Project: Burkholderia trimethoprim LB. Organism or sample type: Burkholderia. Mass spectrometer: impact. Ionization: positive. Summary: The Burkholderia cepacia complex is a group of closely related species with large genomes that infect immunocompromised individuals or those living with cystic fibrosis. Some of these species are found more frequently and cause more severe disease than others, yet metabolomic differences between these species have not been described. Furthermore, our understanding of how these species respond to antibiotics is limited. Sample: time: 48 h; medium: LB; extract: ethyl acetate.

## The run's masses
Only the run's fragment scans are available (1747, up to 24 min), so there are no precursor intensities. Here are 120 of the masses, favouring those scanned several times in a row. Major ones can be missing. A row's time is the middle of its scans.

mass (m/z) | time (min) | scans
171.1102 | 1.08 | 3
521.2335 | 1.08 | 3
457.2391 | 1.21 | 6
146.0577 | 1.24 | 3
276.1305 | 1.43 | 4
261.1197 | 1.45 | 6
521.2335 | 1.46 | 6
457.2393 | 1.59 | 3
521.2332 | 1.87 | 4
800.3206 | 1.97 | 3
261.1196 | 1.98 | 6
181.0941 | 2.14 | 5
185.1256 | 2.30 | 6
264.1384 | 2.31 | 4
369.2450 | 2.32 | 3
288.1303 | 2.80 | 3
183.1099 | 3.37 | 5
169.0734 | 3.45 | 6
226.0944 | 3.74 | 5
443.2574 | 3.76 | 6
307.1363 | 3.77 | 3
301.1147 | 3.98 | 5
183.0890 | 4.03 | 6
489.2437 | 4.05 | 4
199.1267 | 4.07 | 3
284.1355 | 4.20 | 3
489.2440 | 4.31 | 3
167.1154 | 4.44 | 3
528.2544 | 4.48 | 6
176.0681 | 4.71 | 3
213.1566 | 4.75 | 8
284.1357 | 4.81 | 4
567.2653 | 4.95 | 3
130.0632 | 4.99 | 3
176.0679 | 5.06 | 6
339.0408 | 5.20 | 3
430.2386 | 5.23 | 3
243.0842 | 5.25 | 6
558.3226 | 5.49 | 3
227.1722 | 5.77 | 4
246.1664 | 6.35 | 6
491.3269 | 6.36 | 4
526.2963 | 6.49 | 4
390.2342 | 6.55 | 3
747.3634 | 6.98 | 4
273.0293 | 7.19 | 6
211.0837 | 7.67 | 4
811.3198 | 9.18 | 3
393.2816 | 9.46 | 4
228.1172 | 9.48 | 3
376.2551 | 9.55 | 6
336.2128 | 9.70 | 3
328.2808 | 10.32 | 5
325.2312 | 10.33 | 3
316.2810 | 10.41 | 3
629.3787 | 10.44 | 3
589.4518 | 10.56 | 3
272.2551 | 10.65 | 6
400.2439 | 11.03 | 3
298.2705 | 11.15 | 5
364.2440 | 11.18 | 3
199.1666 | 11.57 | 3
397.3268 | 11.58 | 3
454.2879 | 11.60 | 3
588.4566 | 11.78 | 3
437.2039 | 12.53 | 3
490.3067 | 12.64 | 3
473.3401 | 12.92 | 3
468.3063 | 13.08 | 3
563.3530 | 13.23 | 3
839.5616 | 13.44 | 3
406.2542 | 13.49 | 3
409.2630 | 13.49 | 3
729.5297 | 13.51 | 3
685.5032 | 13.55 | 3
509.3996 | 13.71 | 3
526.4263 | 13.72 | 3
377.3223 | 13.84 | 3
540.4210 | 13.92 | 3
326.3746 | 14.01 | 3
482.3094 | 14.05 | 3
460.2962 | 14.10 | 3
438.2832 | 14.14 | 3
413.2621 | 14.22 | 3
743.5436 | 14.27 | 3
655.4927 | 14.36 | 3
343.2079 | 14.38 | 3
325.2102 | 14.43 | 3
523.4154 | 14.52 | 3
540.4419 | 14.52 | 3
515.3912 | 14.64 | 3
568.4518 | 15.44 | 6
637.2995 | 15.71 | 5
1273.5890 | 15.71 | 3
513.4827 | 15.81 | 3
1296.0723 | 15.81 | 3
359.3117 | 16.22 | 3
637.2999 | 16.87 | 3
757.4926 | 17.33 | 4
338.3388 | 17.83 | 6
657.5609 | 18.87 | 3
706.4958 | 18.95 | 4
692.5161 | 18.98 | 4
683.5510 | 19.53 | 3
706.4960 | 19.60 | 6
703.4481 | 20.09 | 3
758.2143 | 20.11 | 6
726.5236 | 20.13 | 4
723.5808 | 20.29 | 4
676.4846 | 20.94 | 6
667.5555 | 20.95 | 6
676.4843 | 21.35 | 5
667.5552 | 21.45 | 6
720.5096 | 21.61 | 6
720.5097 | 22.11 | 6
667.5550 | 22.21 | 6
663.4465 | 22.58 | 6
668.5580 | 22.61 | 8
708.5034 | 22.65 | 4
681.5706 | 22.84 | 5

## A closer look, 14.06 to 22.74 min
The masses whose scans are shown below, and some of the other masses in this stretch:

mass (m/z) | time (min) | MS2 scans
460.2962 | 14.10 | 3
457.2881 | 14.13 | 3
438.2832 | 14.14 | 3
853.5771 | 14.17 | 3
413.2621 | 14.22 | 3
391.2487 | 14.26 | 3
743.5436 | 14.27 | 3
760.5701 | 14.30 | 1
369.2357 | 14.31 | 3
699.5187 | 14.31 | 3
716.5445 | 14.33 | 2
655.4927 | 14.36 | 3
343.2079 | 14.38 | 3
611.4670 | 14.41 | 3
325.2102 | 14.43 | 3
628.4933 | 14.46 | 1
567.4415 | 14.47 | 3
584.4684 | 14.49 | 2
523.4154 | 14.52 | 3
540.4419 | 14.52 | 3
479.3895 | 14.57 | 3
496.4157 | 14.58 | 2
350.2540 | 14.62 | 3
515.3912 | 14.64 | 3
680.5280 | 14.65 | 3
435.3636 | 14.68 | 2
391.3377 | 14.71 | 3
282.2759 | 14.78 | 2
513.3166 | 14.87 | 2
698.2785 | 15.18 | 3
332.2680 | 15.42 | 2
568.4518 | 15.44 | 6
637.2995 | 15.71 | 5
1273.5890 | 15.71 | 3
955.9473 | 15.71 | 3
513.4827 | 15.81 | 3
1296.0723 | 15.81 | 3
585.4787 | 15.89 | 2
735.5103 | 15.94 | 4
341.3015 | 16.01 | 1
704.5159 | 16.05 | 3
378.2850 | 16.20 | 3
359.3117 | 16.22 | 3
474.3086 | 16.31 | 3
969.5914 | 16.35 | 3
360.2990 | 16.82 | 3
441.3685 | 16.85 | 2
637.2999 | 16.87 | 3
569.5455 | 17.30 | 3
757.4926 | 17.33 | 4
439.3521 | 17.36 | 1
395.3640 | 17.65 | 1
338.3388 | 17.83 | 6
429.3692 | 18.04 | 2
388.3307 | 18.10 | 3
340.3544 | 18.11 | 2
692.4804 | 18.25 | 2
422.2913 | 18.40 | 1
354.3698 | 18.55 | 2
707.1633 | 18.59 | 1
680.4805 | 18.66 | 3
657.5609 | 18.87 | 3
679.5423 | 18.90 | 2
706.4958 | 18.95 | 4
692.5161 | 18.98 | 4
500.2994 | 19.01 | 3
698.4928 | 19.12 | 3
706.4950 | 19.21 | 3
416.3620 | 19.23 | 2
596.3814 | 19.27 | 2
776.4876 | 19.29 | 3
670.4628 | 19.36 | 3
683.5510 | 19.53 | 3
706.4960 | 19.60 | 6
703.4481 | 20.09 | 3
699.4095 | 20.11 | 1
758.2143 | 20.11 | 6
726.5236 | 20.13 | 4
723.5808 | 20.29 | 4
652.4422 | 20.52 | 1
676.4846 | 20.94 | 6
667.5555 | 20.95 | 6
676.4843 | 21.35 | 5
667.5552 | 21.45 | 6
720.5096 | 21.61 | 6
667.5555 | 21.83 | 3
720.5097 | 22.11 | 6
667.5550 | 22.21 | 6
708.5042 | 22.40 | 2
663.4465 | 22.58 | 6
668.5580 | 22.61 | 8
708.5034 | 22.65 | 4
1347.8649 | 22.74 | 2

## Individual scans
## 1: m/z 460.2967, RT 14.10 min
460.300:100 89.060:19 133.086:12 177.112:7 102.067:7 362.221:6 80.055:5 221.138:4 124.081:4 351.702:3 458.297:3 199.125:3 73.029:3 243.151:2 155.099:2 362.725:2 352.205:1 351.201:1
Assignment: By mass alone: 89.060 C4H9O2+, 73.029 C3H5O2+. Possible markers: 89.060 (polyethylene glycol unit).

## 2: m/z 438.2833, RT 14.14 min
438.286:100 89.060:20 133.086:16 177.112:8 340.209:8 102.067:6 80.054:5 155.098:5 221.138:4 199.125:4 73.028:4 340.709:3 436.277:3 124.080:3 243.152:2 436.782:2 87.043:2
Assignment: By mass alone: 89.060 C4H9O2+, 87.043 C4H7O2+, 73.028 C3H5O2+. Possible markers: 89.060 (polyethylene glycol unit).

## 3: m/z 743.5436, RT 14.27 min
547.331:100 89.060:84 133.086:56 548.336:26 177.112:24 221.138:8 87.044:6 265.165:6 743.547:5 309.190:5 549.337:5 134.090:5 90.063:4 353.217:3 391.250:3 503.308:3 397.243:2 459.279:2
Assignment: Best ion formula, uncertain: C38H79O13+. (p = 0.59).
Peak formulas, by exact mass: 87.044 = C4H7O2+; 89.060 = C4H9O2+; 133.086 = C6H13O3+; 177.112 = C8H17O4+; 221.138 = C10H21O5+; 265.165 = C12H25O6+; 309.190 = C14H29O7+; 547.331 = C24H51O13+; 743.547 = C38H79O13+ precursor
Candidates for C38H78O13 [M+H]+, with the chance of each: 10% CCCCCCCCCCCCCCOCCOCCOCCOCCOCCOCCOCCOCCOCCOCCOCCOCCO; 90% not listed

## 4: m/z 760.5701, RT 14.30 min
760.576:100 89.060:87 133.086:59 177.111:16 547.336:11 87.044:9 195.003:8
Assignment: Tentatively CCCCCCCCCCCCCCOCCOCCOCCOCCOCCOCCOCCOCCOCCOCCOCCOCCO or a related isomer (C38H78O13, [M+NH4]+). (p = 0.64). Likely class: Organooxygen compounds.
Peak formulas, by exact mass: 87.044 = C4H7O2+; 89.060 = C4H9O2+; 133.086 = C6H13O3+; 177.111 = C8H17O4+; 547.336 = C24H51O13+; 760.576 = C38H82NO13+ precursor

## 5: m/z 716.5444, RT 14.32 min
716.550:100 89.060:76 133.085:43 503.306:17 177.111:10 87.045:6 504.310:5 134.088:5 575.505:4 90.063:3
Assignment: Ion C36H78NO12+, likely [M+NH4]+ of C36H74O12; structure open. (p = 0.76). Likely class: Organooxygen compounds.
Peak formulas, by exact mass: 87.045 = C4H7O2+; 89.060 = C4H9O2+; 133.085 = C6H13O3+; 177.111 = C8H17O4+; 503.306 = C22H47O12+; 716.550 = C36H78NO12+ precursor
Candidates for C36H74O12 [M+NH4]+, with the chance of each: 46% CCCCCCCCCCCCCCOCCOCCOCCOCCOCCOCCOCCOCCOCCOCCOCCO; 54% not listed

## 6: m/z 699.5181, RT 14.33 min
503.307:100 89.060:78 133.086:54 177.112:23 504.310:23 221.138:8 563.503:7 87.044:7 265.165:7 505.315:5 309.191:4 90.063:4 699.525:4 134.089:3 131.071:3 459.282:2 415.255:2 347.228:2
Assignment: Comes out with scan 5, and the two masses fit one molecule, C36H74O12, as [M+NH4]+ there and [M+H]+ here. So this ion is probably C36H75O12+.
Peak formulas, by exact mass: 87.044 = C4H7O2+; 89.060 = C4H9O2+; 133.086 = C6H13O3+; 177.112 = C8H17O4+; 221.138 = C10H21O5+; 265.165 = C12H25O6+; 309.191 = C14H29O7+; 503.307 = C22H47O12+; 699.525 = C36H75O12+ precursor
Candidates for C36H74O12 [M+H]+, with the chance of each: 33% CCCCCCCCCCCCCCOCCOCCOCCOCCOCCOCCOCCOCCOCCOCCOCCO; 67% not listed

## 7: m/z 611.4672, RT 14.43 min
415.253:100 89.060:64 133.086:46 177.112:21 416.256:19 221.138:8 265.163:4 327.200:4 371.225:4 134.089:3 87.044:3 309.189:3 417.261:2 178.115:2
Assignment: Best ion formula, uncertain: C32H67O10+. (p = 0.67).
Peak formulas, by exact mass: 89.060 = C4H9O2+; 133.086 = C6H13O3+; 177.112 = C8H17O4+; 221.138 = C10H21O5+; 265.163 = C12H25O6+; 415.253 = C18H39O10+
Candidates for C32H66O10 [M+H]+, with the chance of each: 35% CCCCCCCCCCCCCCOCCOCCOCCOCCOCCOCCOCCOCCOCCO; 65% not listed

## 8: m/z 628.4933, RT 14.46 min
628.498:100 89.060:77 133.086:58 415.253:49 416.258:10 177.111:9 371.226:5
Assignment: Ion C32H70NO10+, likely [M+NH4]+ of C32H66O10; structure open. (p = 0.78). Likely class: Organooxygen compounds.
Peak formulas, by exact mass: 89.060 = C4H9O2+; 133.086 = C6H13O3+; 177.111 = C8H17O4+; 371.226 = C16H35O9+; 415.253 = C18H39O10+; 628.498 = C32H70NO10+ precursor
Candidates for C32H66O10 [M+NH4]+, with the chance of each: 29% CCCCCCCCCCCCCCOCCOCCOCCOCCOCCOCCOCCOCCOCCO; 4% CCCCCCCCCCCCC(C)OCCOCCOCCOCCOCCOCCOCCOCCOCCO (in silico); 67% not listed

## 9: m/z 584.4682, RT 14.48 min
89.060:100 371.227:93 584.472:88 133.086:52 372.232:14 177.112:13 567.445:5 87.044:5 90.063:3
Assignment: Tentatively CCCCCCCCCCCCCCOCCOCCOCCOCCOCCOCCOCCOCCO or a related isomer (C30H62O9, [M+NH4]+). (p = 0.59). Likely class: Organooxygen compounds.
Peak formulas, by exact mass: 87.044 = C4H7O2+; 89.060 = C4H9O2+; 133.086 = C6H13O3+; 177.112 = C8H17O4+; 371.227 = C16H35O9+; 567.445 = C30H63O9+; 584.472 = C30H66NO9+ precursor

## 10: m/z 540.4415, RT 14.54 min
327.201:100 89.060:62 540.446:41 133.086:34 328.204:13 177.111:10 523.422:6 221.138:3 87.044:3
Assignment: Tentatively CCCCCCCCCCCCCCOCCOCCOCCOCCOCCOCCOCCO or a related isomer (C28H58O8, [M+NH4]+). (p = 0.60). Likely class: Organooxygen compounds.
Peak formulas, by exact mass: 327.201 = C14H31O8+; 523.422 = C28H59O8+; 540.446 = C28H62NO8+ precursor

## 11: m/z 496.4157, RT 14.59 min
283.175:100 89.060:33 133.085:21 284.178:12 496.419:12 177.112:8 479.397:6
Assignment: Ion C26H58NO7+, likely [M+NH4]+ of C26H54O7; structure open. (p = 0.89).
Peak formulas, by exact mass: 283.175 = C12H27O7+; 479.397 = C26H55O7+; 496.419 = C26H58NO7+ precursor

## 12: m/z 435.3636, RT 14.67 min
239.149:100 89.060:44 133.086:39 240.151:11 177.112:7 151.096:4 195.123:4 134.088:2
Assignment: Tentatively CCCCCCCCCCCCCCOCCOCCOCCOCCOCCO or a related isomer (C24H50O6, [M+H]+). (p = 0.52). Likely class: Organooxygen compounds.
Peak formulas, by exact mass: 239.149 = C10H23O6+

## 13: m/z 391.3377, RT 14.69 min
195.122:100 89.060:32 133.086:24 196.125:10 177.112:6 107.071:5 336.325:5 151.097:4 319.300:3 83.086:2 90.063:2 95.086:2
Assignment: [M+H]+ of C22H46O5; probably 2-[2-[2-(2-tetradecoxyethoxy)ethoxy]ethoxy]ethanol, CCCCCCCCCCCCCCOCCOCCOCCOCCO or a near isomer. (p = 0.71). Likely class: Organooxygen compounds.
Peak formulas, by exact mass: 107.071 = C4H11O3+; 151.097 = C6H15O4+; 195.122 = C8H19O5+

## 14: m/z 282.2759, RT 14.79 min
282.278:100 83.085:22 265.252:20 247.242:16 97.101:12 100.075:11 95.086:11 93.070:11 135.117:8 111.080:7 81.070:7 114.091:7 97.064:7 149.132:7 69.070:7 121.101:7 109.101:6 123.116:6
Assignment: Tentatively the lipid FA 18:1 amide (C18H35NO, [M+H]+). (p = 0.68).
Peak formulas, by exact mass: 69.070 = C5H9+; 81.070 = C6H9+; 83.085 = C6H11+; 93.070 = C7H9+; 95.086 = C7H11+; 97.064 = C6H9O+; 97.101 = C7H13+; 100.075 = C5H10NO+; 109.101 = C8H13+; 111.080 = C7H11O+; 114.091 = C6H12NO+; 121.101 = C9H13+; 123.116 = C9H15+; 135.117 = C10H15+; 149.132 = C11H17+; 247.242 = C18H31+; 265.252 = C18H33O+; 282.278 = C18H36NO+ precursor

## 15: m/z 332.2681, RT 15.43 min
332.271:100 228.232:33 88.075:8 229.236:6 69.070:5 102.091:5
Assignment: Tentatively N-(3-chloropropyl)hexadecanamide, CCCCCCCCCCCCCCCC(=O)NCCCCl or a related isomer (C19H38ClNO, [M+H]+). (p = 0.51).
Peak formulas, by exact mass: 69.070 = C5H9+; 88.075 = C4H10NO+; 102.091 = C5H12NO+; 228.232 = C14H30NO+; 332.271 = C19H39ClNO+ precursor

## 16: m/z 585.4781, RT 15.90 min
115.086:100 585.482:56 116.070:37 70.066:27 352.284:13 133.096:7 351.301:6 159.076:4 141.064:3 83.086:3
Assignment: Best ion formula, uncertain: C33H65N2O6+. (p = 0.73). Likely class: Carboxylic acids and derivatives.
Peak formulas, by exact mass: 70.066 = C4H8N+; 115.086 = C5H11N2O+; 116.070 = C5H10NO2+; 133.096 = C5H13N2O2+; 159.076 = C6H11N2O3+; 351.301 = C21H39N2O2+; 352.284 = C21H38NO3+; 585.482 = C33H65N2O6+ precursor

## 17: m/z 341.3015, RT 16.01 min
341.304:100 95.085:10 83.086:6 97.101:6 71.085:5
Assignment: Best ion formula, uncertain: C21H41O3+. A better scan would help confirm this. (p = 0.80).
Peak formulas, by exact mass: 71.085 = C5H11+; 83.086 = C6H11+; 95.085 = C7H11+; 97.101 = C7H13+; 341.304 = C21H41O3+ precursor

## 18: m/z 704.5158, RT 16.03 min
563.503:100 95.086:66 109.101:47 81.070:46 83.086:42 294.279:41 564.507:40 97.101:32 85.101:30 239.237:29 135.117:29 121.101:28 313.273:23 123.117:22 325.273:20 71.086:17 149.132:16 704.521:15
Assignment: Ion C38H75NO8P+, likely [M+H]+ of C38H74NO8P; structure open. (p = 0.95). Likely class: Glycerophospholipids.
Peak formulas, by exact mass: 71.086 = C5H11+; 81.070 = C6H9+; 83.086 = C6H11+; 85.101 = C6H13+; 95.086 = C7H11+; 97.101 = C7H13+; 109.101 = C8H13+; 121.101 = C9H13+; 123.117 = C9H15+; 135.117 = C10H15+; 149.132 = C11H17+; 239.237 = C16H31O+; 294.279 = C19H36NO+; 313.273 = C19H37O3+; 325.273 = C20H37O3+; 563.503 = C36H67O4+; 704.521 = C38H75NO8P+ precursor

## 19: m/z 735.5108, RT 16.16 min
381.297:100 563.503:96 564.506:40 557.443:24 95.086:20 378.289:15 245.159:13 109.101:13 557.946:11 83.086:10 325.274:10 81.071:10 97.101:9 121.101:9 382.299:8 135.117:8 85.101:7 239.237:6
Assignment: Best ion formula, uncertain: C39H76O10P+.
Peak formulas, by exact mass: 81.071 = C6H9+; 83.086 = C6H11+; 85.101 = C6H13+; 95.086 = C7H11+; 97.101 = C7H13+; 109.101 = C8H13+; 121.101 = C9H13+; 135.117 = C10H15+; 239.237 = C16H31O+; 325.274 = C20H37O3+; 381.297 = C23H41O4+; 563.503 = C36H67O4+

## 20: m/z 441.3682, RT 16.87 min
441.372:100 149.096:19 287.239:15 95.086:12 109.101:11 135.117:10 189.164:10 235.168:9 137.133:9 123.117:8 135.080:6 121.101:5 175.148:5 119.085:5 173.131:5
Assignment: Ion C30H49O2+, likely [M+H]+ of C30H48O2; structure open. (p = 0.90). Likely class: Prenol lipids.
Peak formulas, by exact mass: 95.086 = C7H11+; 109.101 = C8H13+; 119.085 = C9H11+; 121.101 = C9H13+; 123.117 = C9H15+; 135.080 = C9H11O+; 135.117 = C10H15+; 137.133 = C10H17+; 149.096 = C10H13O+; 173.131 = C13H17+; 175.148 = C13H19+; 189.164 = C14H21+; 235.168 = C15H23O2+; 287.239 = C20H31O+; 441.372 = C30H49O2+ precursor
Candidates for C30H48O2 [M+H]+, with the chance of each: 28% 11-oxo-beta-amyrin, CC1(C)CCC2(C)CCC3(C)C(=CC(=O)C4C5(C)CCC(O)C(C)(C)C5CCC43C)C2C1; 17% 11-oxo-alpha-amyrin, CC1CCC2(C)CCC3(C)C(=CC(=O)C4C5(C)CCC(O)C(C)(C)C5CCC43C)C2C1C; 55% not listed

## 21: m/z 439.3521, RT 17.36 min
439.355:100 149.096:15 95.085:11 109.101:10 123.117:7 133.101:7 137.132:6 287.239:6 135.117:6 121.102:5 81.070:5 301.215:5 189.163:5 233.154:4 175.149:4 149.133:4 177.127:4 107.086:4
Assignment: By mass alone: 149.133 C11H17+, 135.117 C10H15+, 123.117 C9H15+, 121.102 C9H13+, 107.086 C8H11+, 81.070 C6H9+.

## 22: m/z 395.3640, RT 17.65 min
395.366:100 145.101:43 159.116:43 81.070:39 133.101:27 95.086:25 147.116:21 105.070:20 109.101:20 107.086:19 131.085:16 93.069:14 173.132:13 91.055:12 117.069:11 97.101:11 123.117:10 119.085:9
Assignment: Ion C29H47+, likely [M+H-2H2O]+ of C29H50O2; structure open. (p = 0.84). Likely class: Steroids and steroid derivatives.
Peak formulas, by exact mass: 81.070 = C6H9+; 91.055 = C7H7+; 93.069 = C7H9+; 95.086 = C7H11+; 97.101 = C7H13+; 105.070 = C8H9+; 107.086 = C8H11+; 109.101 = C8H13+; 117.069 = C9H9+; 119.085 = C9H11+; 123.117 = C9H15+; 131.085 = C10H11+; 133.101 = C10H13+; 145.101 = C11H13+; 147.116 = C11H15+; 159.116 = C12H15+; 173.132 = C13H17+; 395.366 = C29H47+ precursor

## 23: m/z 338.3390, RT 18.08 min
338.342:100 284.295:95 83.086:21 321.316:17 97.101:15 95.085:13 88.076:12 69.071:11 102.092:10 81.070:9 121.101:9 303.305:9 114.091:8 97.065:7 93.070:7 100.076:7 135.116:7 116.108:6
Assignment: Best ion formula, uncertain: C22H44NO+. (p = 0.71).
Peak formulas, by exact mass: 69.071 = C5H9+; 81.070 = C6H9+; 83.086 = C6H11+; 88.076 = C4H10NO+; 93.070 = C7H9+; 95.085 = C7H11+; 97.065 = C6H9O+; 97.101 = C7H13+; 100.076 = C5H10NO+; 102.092 = C5H12NO+; 114.091 = C6H12NO+; 116.108 = C6H14NO+; 121.101 = C9H13+; 135.116 = C10H15+; 284.295 = C18H38NO+; 303.305 = C22H39+; 321.316 = C22H41O+; 338.342 = C22H44NO+ precursor

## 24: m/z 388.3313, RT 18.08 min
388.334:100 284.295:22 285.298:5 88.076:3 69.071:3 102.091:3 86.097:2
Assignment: Ion C23H47ClNO+, likely [M+H]+ of C23H46ClNO; structure open. (p = 0.91). Likely class: Fatty Acyls. A better scan would help confirm this.
Peak formulas, by exact mass: 69.071 = C5H9+; 86.097 = C5H12N+; 88.076 = C4H10NO+; 102.091 = C5H12NO+; 284.295 = C18H38NO+; 388.334 = C23H47ClNO+ precursor
Candidates for C23H46ClNO [M+H]+, with the chance of each: 20% CCCCCCCCCCCCCCCCCC(=O)NCCCCCCl (in silico); 80% not listed

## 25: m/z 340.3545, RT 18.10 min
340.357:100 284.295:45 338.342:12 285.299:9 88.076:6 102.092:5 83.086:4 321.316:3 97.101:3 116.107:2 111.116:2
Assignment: Ion C22H46NO+, likely [M+H]+ of C22H45NO; structure open. (p = 0.97). Likely class: Fatty Acyls.
Peak formulas, by exact mass: 83.086 = C6H11+; 88.076 = C4H10NO+; 97.101 = C7H13+; 102.092 = C5H12NO+; 116.107 = C6H14NO+; 284.295 = C18H38NO+; 340.357 = C22H46NO+ precursor
Candidates for C22H45NO [M+H]+, with the chance of each: 23% N-butyloctadecanamide, CCCCCCCCCCCCCCCCCC(=O)NCCCC; 77% not listed

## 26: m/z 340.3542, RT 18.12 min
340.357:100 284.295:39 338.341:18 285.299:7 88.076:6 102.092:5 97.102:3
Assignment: Ion C22H46NO+, likely [M+H]+ of C22H45NO; structure open. (p = 0.98). Likely class: Fatty Acyls.
Peak formulas, by exact mass: 88.076 = C4H10NO+; 97.102 = C7H13+; 102.092 = C5H12NO+; 284.295 = C18H38NO+; 340.357 = C22H46NO+ precursor
Candidates for C22H45NO [M+H]+, with the chance of each: 23% N-butyloctadecanamide, CCCCCCCCCCCCCCCCCC(=O)NCCCC; 77% not listed

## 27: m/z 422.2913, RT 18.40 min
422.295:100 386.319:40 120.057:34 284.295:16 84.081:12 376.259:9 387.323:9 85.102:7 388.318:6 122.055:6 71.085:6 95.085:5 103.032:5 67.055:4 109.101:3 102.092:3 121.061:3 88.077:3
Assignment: By mass alone: 109.101 C8H13+, 95.085 C7H11+, 88.077 C4H10NO+, 85.102 C6H13+, 84.081 C5H10N+, 71.085 C5H11+, 67.055 C5H7+. Possible markers: 84.081 (lysine or pipecolate immonium).

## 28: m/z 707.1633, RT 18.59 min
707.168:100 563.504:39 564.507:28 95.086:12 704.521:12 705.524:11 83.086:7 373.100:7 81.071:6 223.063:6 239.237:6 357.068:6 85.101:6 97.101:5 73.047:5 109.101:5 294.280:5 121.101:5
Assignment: By mass alone: 121.101 C9H13+, 109.101 C8H13+, 97.101 C7H13+, 95.086 C7H11+, 85.101 C6H13+, 83.086 C6H11+, 81.071 C6H9+.

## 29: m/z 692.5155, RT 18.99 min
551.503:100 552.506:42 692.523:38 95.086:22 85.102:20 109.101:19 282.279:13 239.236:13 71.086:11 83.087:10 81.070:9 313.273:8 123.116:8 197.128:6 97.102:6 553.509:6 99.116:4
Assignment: Tentatively the lipid PE 32:0 (C37H74NO8P, [M+H]+). (p = 0.64).
Peak formulas, by exact mass: 71.086 = C5H11+; 81.070 = C6H9+; 83.087 = C6H11+; 85.102 = C6H13+; 95.086 = C7H11+; 97.102 = C7H13+; 99.116 = C7H15+; 109.101 = C8H13+; 123.116 = C9H15+; 239.236 = C16H31O+; 282.279 = C18H36NO+; 313.273 = C19H37O3+; 551.503 = C35H67O4+; 692.523 = C37H75NO8P+ precursor

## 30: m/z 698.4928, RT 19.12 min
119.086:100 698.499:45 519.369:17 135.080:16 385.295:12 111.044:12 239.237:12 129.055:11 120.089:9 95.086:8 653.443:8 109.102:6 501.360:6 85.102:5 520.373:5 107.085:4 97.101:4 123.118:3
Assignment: By mass alone: 119.086 C9H11+, 109.102 C8H13+, 95.086 C7H11+, 85.102 C6H13+.

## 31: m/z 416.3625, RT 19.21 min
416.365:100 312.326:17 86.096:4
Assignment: Ion C25H51ClNO+, likely [M+H]+ of C25H50ClNO; structure open. A better scan would help confirm this. (p = 0.90).
Peak formulas, by exact mass: 86.096 = C5H12N+; 312.326 = C20H42NO+; 416.365 = C25H51ClNO+ precursor
Candidates for C25H50ClNO [M+H]+, with the chance of each: 17% CCCCCCCCCCCCCCCCCCCC(=O)NCCCCCCl (in silico); 83% not listed

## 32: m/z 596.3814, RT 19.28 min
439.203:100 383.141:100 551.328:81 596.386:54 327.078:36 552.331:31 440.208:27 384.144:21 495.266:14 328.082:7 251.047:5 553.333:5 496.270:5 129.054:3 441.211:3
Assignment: Candidate ion formulas, none certain: C29H60NO7P2+, score 0.08.

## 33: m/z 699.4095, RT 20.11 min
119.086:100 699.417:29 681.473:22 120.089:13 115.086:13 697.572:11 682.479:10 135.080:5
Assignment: By mass alone: 119.086 C9H11+, 115.086 C5H11N2O+.

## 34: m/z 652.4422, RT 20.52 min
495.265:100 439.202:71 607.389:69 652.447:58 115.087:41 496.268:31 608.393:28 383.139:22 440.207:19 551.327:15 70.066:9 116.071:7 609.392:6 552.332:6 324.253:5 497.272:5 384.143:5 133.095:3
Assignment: By mass alone: 116.071 C5H10NO2+, 115.087 C5H11N2O+, 70.066 C4H8N+.

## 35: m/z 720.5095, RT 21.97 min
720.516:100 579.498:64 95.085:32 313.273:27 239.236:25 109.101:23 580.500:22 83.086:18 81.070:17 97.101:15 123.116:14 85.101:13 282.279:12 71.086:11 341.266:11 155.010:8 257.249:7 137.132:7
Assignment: Best ion formula, uncertain: C38H75NO9P+. (p = 0.57).
Peak formulas, by exact mass: 71.086 = C5H11+; 81.070 = C6H9+; 83.086 = C6H11+; 85.101 = C6H13+; 95.085 = C7H11+; 97.101 = C7H13+; 109.101 = C8H13+; 123.116 = C9H15+; 137.132 = C10H17+; 155.010 = C3H8O5P+; 239.236 = C16H31O+; 257.249 = C16H33O2+; 282.279 = C18H36NO+; 313.273 = C19H37O3+; 341.266 = C20H37O4+; 579.498 = C36H67O5+; 720.516 = C38H75NO9P+ precursor

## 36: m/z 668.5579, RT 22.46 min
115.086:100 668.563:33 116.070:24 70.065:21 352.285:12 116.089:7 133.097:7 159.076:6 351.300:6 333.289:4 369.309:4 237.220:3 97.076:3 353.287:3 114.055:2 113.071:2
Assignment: Best ion formula, uncertain: C39H75N2O6+. What was isolated is the M+1 isotope of that ion. (p = 0.65)

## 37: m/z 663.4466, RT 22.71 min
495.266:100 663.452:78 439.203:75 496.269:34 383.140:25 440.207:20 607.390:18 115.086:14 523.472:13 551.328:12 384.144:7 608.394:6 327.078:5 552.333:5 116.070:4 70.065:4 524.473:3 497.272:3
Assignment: Likely Tris(2,4-di-tert-butylphenyl)phosphate, CC(C)(C)c1ccc(OP(=O)(Oc2ccc(C(C)(C)C)cc2C(C)(C)C)Oc2ccc(C(C)(C)C)cc2C(C)(C)C)c(C(C)(C)C)c1 (C42H63O4P, [M+H]+). (p = 0.82). Likely class: Organic phosphoric acids and derivatives.
Peak formulas, by exact mass: 383.140 = C22H24O4P+; 439.203 = C26H32O4P+; 495.266 = C30H40O4P+; 551.328 = C34H48O4P+; 607.390 = C38H56O4P+; 663.452 = C42H64O4P+ precursor
Candidates for C42H63O4P [M+H]+, with the chance of each: 82% Tris(2,4-di-tert-butylphenyl)phosphate, CC(C)(C)c1ccc(OP(=O)(Oc2ccc(C(C)(C)C)cc2C(C)(C)C)Oc2ccc(C(C)(C)C)cc2C(C)(C)C)c(C(C)(C)C)c1; 18% not listed

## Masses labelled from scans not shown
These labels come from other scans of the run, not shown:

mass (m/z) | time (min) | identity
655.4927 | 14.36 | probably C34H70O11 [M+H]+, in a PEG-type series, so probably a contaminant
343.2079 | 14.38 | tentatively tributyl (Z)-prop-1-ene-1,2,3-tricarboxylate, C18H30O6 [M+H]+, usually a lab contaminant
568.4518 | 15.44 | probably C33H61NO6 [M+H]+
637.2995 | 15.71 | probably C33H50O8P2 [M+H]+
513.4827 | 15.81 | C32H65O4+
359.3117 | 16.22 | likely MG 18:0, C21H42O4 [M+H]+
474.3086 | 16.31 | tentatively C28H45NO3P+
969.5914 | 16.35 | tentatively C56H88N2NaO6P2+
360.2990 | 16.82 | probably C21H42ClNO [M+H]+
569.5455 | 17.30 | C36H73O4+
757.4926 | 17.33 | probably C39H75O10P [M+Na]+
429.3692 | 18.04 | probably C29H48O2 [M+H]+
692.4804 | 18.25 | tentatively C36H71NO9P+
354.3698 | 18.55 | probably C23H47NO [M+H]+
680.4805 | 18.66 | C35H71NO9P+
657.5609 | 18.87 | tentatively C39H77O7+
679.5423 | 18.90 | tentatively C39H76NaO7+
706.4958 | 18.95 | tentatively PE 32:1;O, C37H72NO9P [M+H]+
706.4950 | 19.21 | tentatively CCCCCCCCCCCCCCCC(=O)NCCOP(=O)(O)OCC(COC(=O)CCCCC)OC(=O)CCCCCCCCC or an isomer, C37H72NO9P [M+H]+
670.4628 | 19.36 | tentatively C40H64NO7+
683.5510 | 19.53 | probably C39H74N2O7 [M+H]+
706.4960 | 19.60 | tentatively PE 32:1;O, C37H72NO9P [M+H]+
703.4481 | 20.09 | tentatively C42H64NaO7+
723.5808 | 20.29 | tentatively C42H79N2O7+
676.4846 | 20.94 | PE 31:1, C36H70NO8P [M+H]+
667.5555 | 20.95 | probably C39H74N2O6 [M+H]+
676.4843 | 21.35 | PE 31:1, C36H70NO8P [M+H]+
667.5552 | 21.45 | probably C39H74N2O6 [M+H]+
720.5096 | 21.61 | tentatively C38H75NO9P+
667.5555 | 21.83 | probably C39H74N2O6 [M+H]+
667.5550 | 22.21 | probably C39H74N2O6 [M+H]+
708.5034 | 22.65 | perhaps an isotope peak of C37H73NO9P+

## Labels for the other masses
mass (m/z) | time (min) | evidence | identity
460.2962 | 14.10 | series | likely a PEG-type polymer or detergent, in a series with steps of C2H4O
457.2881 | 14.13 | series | likely a PEG-type polymer or detergent, in a series with steps of C2H4O
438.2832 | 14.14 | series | likely a PEG-type polymer or detergent, in a series with steps of C2H4O
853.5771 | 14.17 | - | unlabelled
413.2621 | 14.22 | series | likely a PEG-type polymer or detergent, in a series with steps of C2H4O
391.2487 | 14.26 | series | likely a PEG-type polymer or detergent, in a series with steps of C2H4O
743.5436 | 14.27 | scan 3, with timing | probably [M+H]+ of the molecule that gives 760.5701 (C38H78O13), usually a lab contaminant
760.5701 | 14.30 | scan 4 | tentatively CCCCCCCCCCCCCCOCCOCCOCCOCCOCCOCCOCCOCCOCCOCCOCCOCCO or an isomer, C38H78O13 [M+NH4]+, usually a lab contaminant
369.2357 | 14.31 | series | likely a PEG-type polymer or detergent, in a series with steps of C2H4O
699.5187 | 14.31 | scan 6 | probably C36H74O12 [M+H]+, in a PEG-type series, so probably a contaminant
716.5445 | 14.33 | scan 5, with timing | probably [M+NH4]+ of the molecule that gives 699.5187 (C36H74O12), in a PEG-type series, so probably a contaminant
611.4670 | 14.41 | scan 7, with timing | probably [M+H]+ of the molecule that gives 628.4933 (C32H66O10), in a PEG-type series, so probably a contaminant
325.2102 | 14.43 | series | likely a PEG-type polymer or detergent, in a series with steps of C2H4O
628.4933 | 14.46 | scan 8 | probably C32H66O10 [M+NH4]+, in a PEG-type series, so probably a contaminant
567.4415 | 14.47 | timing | probably [M+H]+ of the molecule that gives 584.4684 (tentatively CCCCCCCCCCCCCCOCCOCCOCCOCCOCCOCCOCCOCCO or an isomer), usually a lab contaminant
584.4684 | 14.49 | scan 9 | tentatively CCCCCCCCCCCCCCOCCOCCOCCOCCOCCOCCOCCOCCO or an isomer, C30H62O9 [M+NH4]+, usually a lab contaminant
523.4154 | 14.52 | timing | probably [M+H]+ of the molecule that gives 540.4419 (tentatively CCCCCCCCCCCCCCOCCOCCOCCOCCOCCOCCOCCO or an isomer), usually a lab contaminant
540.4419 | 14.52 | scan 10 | tentatively CCCCCCCCCCCCCCOCCOCCOCCOCCOCCOCCOCCO or an isomer, C28H58O8 [M+NH4]+, usually a lab contaminant
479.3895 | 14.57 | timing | probably [M+H]+ of the molecule that gives 496.4157 (C26H54O7), in a PEG-type series, so probably a contaminant
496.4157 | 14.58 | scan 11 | probably C26H54O7 [M+NH4]+, in a PEG-type series, so probably a contaminant
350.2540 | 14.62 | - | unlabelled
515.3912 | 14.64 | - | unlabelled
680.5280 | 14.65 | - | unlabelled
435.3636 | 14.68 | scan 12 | tentatively CCCCCCCCCCCCCCOCCOCCOCCOCCOCCO or an isomer, C24H50O6 [M+H]+, usually a lab contaminant
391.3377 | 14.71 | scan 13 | likely 2-[2-[2-(2-tetradecoxyethoxy)ethoxy]ethoxy]ethanol or an isomer, C22H46O5 [M+H]+, usually a lab contaminant
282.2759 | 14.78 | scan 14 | tentatively FA 18:1 amide, C18H35NO [M+H]+, usually a lab contaminant
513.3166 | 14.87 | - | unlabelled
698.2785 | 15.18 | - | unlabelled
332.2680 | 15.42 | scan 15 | tentatively N-(3-chloropropyl)hexadecanamide or an isomer, C19H38ClNO [M+H]+
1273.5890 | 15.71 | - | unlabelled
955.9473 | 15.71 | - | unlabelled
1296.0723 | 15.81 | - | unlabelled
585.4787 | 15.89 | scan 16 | tentatively C33H65N2O6+
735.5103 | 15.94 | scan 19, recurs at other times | tentatively C39H76O10P+ (perhaps background, or a peak's tail)
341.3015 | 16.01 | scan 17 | tentatively C21H41O3+
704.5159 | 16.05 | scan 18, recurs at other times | probably C38H74NO8P [M+H]+ (perhaps background, or a peak's tail)
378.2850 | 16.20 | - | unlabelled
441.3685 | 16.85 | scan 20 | probably C30H48O2 [M+H]+
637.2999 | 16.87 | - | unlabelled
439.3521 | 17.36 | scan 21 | unlabelled
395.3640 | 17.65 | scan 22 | probably C29H50O2 [M+H-2H2O]+
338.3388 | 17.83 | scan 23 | tentatively C22H44NO+
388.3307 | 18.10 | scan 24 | probably C23H46ClNO [M+H]+
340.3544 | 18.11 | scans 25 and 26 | probably C22H45NO [M+H]+
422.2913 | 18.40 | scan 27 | unlabelled
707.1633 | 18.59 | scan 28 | unlabelled
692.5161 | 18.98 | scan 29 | tentatively PE 32:0, C37H74NO8P [M+H]+
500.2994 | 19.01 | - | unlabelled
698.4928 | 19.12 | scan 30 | unlabelled
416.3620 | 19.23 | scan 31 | probably C25H50ClNO [M+H]+
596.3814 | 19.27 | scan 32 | unlabelled
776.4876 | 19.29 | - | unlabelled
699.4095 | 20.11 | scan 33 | unlabelled
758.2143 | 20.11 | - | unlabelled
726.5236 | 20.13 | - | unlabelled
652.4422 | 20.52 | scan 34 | unlabelled
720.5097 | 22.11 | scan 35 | tentatively C38H75NO9P+
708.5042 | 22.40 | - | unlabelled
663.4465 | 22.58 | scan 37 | likely Tris(2,4-di-tert-butylphenyl)phosphate, C42H63O4P [M+H]+, usually a lab contaminant
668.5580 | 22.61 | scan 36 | perhaps an isotope peak of C39H75N2O6+
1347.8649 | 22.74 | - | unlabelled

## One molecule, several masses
- At 14.30 min, 2 masses probably come from one molecule, tentatively CCCCCCCCCCCCCCOCCOCCOCCOCCOCCOCCOCCOCCOCCOCCOCCOCCO or an isomer (C38H78O13), usually a lab contaminant: 760.5701 [M+NH4]+ and 743.5436 [M+H]+.
- At 14.31 min, 2 masses probably come from one molecule, C36H74O12, in a PEG-type series, so probably a contaminant: 699.5187 [M+H]+ and 716.5445 [M+NH4]+.
- At 14.46 min, 2 masses probably come from one molecule, C32H66O10, in a PEG-type series, so probably a contaminant: 628.4933 [M+NH4]+ and 611.4670 [M+H]+.
- At 14.49 min, 2 masses probably come from one molecule, tentatively CCCCCCCCCCCCCCOCCOCCOCCOCCOCCOCCOCCOCCO or an isomer (C30H62O9), usually a lab contaminant: 584.4684 [M+NH4]+ and 567.4415 [M+H]+.
- At 14.52 min, 2 masses probably come from one molecule, tentatively CCCCCCCCCCCCCCOCCOCCOCCOCCOCCOCCOCCO or an isomer (C28H58O8), usually a lab contaminant: 540.4419 [M+NH4]+ and 523.4154 [M+H]+.
- At 14.58 min, 2 masses probably come from one molecule, C26H54O7, in a PEG-type series, so probably a contaminant: 496.4157 [M+NH4]+ and 479.3895 [M+H]+.